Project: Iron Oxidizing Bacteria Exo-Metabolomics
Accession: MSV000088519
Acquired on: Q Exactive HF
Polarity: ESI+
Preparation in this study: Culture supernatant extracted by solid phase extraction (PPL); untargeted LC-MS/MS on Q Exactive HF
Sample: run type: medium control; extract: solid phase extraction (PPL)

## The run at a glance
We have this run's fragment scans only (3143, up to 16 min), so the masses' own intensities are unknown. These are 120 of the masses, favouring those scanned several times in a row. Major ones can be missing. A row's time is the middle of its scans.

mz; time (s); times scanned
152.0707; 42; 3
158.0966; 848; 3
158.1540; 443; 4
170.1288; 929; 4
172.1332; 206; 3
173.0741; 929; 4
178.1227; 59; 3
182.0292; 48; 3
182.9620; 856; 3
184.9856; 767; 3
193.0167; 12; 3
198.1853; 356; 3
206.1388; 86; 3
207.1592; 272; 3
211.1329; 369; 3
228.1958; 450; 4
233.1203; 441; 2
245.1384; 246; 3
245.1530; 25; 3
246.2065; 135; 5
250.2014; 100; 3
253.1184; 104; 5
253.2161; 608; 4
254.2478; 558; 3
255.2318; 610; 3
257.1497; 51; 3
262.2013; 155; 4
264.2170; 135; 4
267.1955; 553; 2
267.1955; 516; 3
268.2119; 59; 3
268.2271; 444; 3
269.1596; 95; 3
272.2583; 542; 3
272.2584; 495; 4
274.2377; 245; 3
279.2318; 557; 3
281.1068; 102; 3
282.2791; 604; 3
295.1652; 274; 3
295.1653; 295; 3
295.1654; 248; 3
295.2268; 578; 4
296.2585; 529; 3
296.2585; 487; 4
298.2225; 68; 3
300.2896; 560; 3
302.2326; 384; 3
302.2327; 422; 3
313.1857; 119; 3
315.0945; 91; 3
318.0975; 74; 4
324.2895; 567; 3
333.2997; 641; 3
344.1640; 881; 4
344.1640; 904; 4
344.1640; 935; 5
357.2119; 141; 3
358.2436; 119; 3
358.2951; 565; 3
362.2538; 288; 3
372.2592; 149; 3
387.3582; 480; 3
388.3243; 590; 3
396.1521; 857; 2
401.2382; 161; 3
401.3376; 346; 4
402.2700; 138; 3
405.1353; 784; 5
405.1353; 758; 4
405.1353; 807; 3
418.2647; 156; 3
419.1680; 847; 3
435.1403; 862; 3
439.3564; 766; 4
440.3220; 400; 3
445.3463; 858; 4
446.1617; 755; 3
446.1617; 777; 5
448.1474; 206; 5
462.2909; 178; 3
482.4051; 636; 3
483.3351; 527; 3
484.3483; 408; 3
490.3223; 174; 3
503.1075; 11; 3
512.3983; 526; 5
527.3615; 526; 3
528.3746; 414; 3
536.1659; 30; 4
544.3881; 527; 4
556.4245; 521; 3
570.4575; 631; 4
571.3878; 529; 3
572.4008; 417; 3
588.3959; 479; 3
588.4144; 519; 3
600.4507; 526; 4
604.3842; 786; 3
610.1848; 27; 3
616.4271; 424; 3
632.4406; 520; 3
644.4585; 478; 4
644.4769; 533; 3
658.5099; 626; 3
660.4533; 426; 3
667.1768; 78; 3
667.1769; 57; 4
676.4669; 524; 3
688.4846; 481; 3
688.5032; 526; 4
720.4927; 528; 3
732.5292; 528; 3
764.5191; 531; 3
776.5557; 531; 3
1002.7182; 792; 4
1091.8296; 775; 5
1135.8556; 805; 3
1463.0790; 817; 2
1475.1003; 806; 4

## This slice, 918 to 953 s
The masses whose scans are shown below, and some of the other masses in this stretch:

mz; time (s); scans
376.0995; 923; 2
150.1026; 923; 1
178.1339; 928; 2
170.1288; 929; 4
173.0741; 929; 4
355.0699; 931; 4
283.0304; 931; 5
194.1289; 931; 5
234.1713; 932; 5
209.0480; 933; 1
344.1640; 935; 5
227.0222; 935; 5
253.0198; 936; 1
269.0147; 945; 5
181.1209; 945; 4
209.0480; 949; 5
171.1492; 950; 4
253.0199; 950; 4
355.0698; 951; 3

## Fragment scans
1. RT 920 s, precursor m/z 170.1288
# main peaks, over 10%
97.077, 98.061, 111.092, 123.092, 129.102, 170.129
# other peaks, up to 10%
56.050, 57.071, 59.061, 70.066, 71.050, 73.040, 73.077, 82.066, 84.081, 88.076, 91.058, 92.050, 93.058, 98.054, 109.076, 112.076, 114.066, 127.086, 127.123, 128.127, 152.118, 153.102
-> The ion is C8H16N3O+.
Peak formulas, by exact mass: 56.050 C3H6N+ loss of C5H10N2O | 59.061 C2H7N2+ loss of C6H9NO | 70.066 C4H8N+ loss of C4H8N2O | 71.050 C4H7O+ loss of C4H9N3 | 73.040 C2H5N2O+ loss of C6H11N | 73.077 C3H9N2+ loss of C5H7NO | 82.066 C5H8N+ loss of C3H8N2O | 84.081 C5H10N+ loss of C3H6N2O | 88.076 C4H10NO+ loss of C4H6N2 | 92.050 C6H6N+ | 97.077 C5H9N2+ loss of C3H7NO | 98.061 C5H8NO+ loss of C3H8N2 | 109.076 C6H9N2+ loss of C2H7NO | 111.092 C6H11N2+ loss of C2H5NO | 112.076 C6H10NO+ loss of C2H6N2 | 114.066 C4H8N3O+ loss of C4H8 | 123.092 C7H11N2+ loss of CH5NO | 127.123 C7H15N2+ loss of HNCO | 129.102 C6H13N2O+ loss of C2H3N | 170.129 precursor

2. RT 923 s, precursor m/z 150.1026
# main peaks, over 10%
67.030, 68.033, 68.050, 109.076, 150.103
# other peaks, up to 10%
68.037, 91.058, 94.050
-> The ion is C8H12N3+.
Peak formulas, by exact mass: 67.030 C3H3N2+ loss of C5H9N | 68.050 C4H6N+ loss of C4H6N2 | 109.076 C6H9N2+ loss of C2H3N | 150.103 precursor

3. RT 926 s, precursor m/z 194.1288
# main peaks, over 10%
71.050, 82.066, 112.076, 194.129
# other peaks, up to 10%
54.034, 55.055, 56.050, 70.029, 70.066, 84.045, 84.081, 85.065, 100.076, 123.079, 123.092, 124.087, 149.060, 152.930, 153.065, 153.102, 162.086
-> The ion is C10H16N3O+.
Peak formulas, by exact mass: 54.034 C3H4N+ loss of C7H12N2O | 55.055 C4H7+ loss of C6H9N3O | 56.050 C3H6N+ loss of C7H10N2O | 70.066 C4H8N+ loss of C6H8N2O | 71.050 C4H7O+ loss of C6H9N3 | 82.066 C5H8N+ loss of C5H8N2O | 84.045 C4H6NO+ loss of C6H10N2 | 84.081 C5H10N+ loss of C5H6N2O | 85.065 C5H9O+ loss of C5H7N3 | 100.076 C5H10NO+ loss of C5H6N2 | 112.076 C6H10NO+ loss of C4H6N2 | 123.092 C7H11N2+ loss of C3H5NO | 124.087 C6H10N3+ loss of C4H6O | 153.102 C8H13N2O+ loss of C2H3N | 194.129 precursor

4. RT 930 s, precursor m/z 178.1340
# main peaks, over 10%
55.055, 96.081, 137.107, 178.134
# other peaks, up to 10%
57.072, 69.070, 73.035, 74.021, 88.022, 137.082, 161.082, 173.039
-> The ion is C10H16N3+.
Peak formulas, by exact mass: 55.055 C4H7+ loss of C6H9N3 | 69.070 C5H9+ loss of C5H7N3 | 96.081 C6H10N+ loss of C4H6N2 | 137.107 C8H13N2+ loss of C2H3N | 178.134 precursor

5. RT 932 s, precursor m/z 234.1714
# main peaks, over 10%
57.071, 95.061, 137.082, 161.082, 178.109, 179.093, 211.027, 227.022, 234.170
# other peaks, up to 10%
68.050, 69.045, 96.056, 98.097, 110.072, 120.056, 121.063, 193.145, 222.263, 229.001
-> Likely formula C12H19N5 ([M+H]+, ion C12H20N5+).
Peak formulas, by exact mass: 57.071 C4H9+ loss of C8H11N5 | 68.050 C4H6N+ loss of C8H14N4 | 69.045 C3H5N2+ loss of C9H15N3 | 95.061 C5H7N2+ loss of C7H13N3 | 96.056 C4H6N3+ loss of C8H14N2 | 98.097 C6H12N+ loss of C6H8N4 | 120.056 C6H6N3+ loss of C6H14N2 | 137.082 C6H9N4+ loss of C6H11N | 161.082 C8H9N4+ loss of C4H11N | 178.109 C8H12N5+ loss of C4H8 | 193.145 C10H17N4+ loss of C2H3N | 234.170 precursor

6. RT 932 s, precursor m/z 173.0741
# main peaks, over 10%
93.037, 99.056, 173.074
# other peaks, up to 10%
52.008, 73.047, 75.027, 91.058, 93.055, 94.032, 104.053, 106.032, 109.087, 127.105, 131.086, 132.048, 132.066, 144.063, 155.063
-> Candidate ion formulas, none certain: C7H13N2OS+ 0.77. Under C7H13N2OS+: assigned ions: 132.048 C5H10NOS+, 106.032 C3H8NOS+, 104.053 C4H10NS+, 99.056 C4H7N2O+, 94.032 C2H8NOS+, 93.037 C3H9OS+, 91.058 C4H11S+, 75.027 C3H7S+. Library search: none.

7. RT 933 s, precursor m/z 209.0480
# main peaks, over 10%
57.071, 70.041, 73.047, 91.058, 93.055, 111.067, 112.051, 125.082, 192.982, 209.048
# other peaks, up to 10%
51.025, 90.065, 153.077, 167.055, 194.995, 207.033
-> Likely metal adduct ion. This scan alone may not settle the call.

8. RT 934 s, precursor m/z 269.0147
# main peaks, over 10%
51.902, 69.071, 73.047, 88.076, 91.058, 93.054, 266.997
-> Likely siloxane background ion. This scan alone may not settle the call.

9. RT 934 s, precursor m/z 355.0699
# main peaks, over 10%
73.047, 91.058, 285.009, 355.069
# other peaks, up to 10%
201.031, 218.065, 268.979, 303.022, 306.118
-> Likely siloxane background ion.

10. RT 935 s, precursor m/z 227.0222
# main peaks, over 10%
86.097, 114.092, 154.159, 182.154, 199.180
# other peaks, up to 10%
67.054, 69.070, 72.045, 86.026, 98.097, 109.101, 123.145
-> Fragments with one fitting formula: 72.045 C3H6NO+, 69.070 C5H9+, 67.054 C5H7+. No formula scored well. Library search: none.

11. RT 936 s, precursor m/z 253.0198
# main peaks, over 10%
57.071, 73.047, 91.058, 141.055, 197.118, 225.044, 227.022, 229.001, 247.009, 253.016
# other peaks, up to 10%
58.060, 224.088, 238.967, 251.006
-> Probably not a sample metabolite as such: iron adduct ion, FeC7H17O4S+.

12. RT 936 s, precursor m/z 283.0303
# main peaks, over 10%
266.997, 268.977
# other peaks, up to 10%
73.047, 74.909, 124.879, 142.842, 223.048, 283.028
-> Likely inorganic or metal-containing ion.

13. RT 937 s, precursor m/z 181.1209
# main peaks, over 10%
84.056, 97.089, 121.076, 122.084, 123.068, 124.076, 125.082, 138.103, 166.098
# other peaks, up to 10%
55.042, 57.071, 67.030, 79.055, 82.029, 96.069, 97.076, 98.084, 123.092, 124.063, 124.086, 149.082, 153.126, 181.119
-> Fragments with one fitting formula: 125.082 C5H9N4+, 124.076 C7H10NO+, 123.092 C7H11N2+, 121.076 C7H9N2+, 84.056 C3H6N3+. No formula scored well. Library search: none.

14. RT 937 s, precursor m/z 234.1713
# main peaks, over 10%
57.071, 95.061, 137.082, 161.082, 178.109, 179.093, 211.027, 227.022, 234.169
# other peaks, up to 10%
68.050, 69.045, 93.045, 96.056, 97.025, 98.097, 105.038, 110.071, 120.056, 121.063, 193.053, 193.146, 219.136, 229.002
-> Likely formula C12H19N5 ([M+H]+, ion C12H20N5+).
Peak formulas, by exact mass: 57.071 C4H9+ loss of C8H11N5 | 68.050 C4H6N+ loss of C8H14N4 | 69.045 C3H5N2+ loss of C9H15N3 | 95.061 C5H7N2+ loss of C7H13N3 | 96.056 C4H6N3+ loss of C8H14N2 | 98.097 C6H12N+ loss of C6H8N4 | 120.056 C6H6N3+ loss of C6H14N2 | 137.082 C6H9N4+ loss of C6H11N | 161.082 C8H9N4+ loss of C4H11N | 178.109 C8H12N5+ loss of C4H8 | 193.146 C10H17N4+ loss of C2H3N

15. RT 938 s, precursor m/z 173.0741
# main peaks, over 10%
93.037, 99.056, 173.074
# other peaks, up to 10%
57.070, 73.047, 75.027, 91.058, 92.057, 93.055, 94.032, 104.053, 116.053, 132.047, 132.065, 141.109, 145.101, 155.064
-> Losses from the precursor: H2O to 155.064. Candidate ion formulas, none certain: C7H13N2OS+ 0.77. Under C7H13N2OS+: peaks explained: 155.064 C7H11N2S+, 132.047 C5H10NOS+, 116.053 C5H10NS+, 104.053 C4H10NS+, 99.056 C4H7N2O+, 94.032 C2H8NOS+, 93.037 C3H9OS+, 91.058 C4H11S+, 75.027 C3H7S+, 57.070 C4H9+. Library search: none.

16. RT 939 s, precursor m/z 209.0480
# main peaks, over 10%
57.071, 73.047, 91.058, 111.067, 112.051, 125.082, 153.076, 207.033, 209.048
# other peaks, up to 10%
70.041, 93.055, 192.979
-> Likely metal adduct ion. This scan alone may not settle the call.

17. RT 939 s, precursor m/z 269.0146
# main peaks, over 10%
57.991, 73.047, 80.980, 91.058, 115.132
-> Likely siloxane background ion. This scan alone may not settle the call.

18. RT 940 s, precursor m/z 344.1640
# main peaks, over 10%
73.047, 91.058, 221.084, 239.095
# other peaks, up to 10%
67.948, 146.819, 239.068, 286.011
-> Candidate ion formulas, none certain: C15H26N3O4S+ 0.41. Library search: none.

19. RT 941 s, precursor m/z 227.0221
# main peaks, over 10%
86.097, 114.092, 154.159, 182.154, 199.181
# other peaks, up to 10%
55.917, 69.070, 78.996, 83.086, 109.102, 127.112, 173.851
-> Fragments with one fitting formula: 69.070 C5H9+. No formula scored well. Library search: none.

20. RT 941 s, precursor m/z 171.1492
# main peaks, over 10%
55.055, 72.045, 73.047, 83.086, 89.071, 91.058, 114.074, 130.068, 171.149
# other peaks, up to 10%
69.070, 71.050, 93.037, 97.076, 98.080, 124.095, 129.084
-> Tentatively 3-Cyclohexyl-1,1-dimethylurea, CN(C)C(=O)NC1CCCCC1 or a related isomer (C9H18N2O, [M+H]+).
Structure candidates for C9H18N2O [M+H]+, most likely first: 3-Cyclohexyl-1,1-dimethylurea, CN(C)C(=O)NC1CCCCC1 0.41 | other 0.59
Peak formulas, by exact mass: 55.055 C4H7+ loss of C5H12N2O | 72.045 C3H6NO+ loss of C6H13N | 83.086 C6H11+ loss of C3H8N2O | 89.071 C3H9N2O+ loss of C6H10 | 171.149 precursor

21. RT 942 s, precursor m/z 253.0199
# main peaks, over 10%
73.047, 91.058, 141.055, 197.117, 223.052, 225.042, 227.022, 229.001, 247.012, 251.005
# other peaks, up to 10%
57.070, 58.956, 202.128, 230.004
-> Probably not a sample metabolite as such: iron adduct ion, FeC7H17O4S+.

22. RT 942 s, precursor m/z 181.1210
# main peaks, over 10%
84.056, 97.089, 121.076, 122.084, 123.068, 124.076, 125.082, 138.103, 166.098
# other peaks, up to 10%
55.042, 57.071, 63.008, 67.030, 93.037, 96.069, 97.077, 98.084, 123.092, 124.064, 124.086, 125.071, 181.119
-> Fragments with one fitting formula: 166.098 C8H12N3O+, 125.071 C6H9N2O+, 124.076 C7H10NO+, 121.076 C7H9N2+, 84.056 C3H6N3+. No formula scored well. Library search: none.

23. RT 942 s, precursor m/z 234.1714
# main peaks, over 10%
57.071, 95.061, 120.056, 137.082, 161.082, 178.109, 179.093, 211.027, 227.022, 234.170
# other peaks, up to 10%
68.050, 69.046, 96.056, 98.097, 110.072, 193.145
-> Likely formula C12H19N5 ([M+H]+, ion C12H20N5+).
Peak formulas, by exact mass: 57.071 C4H9+ loss of C8H11N5 | 95.061 C5H7N2+ loss of C7H13N3 | 96.056 C4H6N3+ loss of C8H14N2 | 98.097 C6H12N+ loss of C6H8N4 | 120.056 C6H6N3+ loss of C6H14N2 | 137.082 C6H9N4+ loss of C6H11N | 161.082 C8H9N4+ loss of C4H11N | 178.109 C8H12N5+ loss of C4H8 | 193.145 C10H17N4+ loss of C2H3N | 234.170 precursor

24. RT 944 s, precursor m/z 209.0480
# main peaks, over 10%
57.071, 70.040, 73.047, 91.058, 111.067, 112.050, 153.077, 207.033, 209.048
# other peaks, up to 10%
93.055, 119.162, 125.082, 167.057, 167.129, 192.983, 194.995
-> Likely metal adduct ion. This scan alone may not settle the call.

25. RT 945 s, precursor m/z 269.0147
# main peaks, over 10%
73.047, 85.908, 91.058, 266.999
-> Likely siloxane background ion. This scan alone may not settle the call.

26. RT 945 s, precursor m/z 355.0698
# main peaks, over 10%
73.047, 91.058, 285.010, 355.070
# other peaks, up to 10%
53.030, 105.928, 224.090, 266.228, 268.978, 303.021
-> Likely siloxane background ion.

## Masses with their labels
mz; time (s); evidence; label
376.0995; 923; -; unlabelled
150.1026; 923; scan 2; C8H12N3+
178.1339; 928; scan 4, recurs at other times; C10H16N3+ (perhaps background, or a peak's tail)
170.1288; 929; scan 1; C8H16N3O+
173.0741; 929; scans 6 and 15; unlabelled
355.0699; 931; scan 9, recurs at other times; probably a siloxane background ion (perhaps background, or a peak's tail)
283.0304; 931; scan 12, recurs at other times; probably an inorganic or metal-containing ion (perhaps background, or a peak's tail)
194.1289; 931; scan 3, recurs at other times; C10H16N3O+ (perhaps background, or a peak's tail)
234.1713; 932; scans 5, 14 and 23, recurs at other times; probably C12H19N5 [M+H]+ (perhaps background, or a peak's tail)
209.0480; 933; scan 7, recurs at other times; probably a metal adduct ion (perhaps background, or a peak's tail)
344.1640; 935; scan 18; unlabelled
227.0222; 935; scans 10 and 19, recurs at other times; unlabelled (perhaps background, or a peak's tail)
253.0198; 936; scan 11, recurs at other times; probably an iron adduct ion (perhaps background, or a peak's tail)
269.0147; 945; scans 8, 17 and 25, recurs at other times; probably a siloxane background ion (perhaps background, or a peak's tail)
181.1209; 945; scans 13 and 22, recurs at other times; unlabelled (perhaps background, or a peak's tail)
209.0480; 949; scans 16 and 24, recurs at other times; probably a metal adduct ion (perhaps background, or a peak's tail)
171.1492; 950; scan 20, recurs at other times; tentatively 3-Cyclohexyl-1,1-dimethylurea or an isomer, C9H18N2O [M+H]+ (perhaps background, or a peak's tail)
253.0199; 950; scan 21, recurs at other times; probably an iron adduct ion (perhaps background, or a peak's tail)
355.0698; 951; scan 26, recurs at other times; probably a siloxane background ion (perhaps background, or a peak's tail)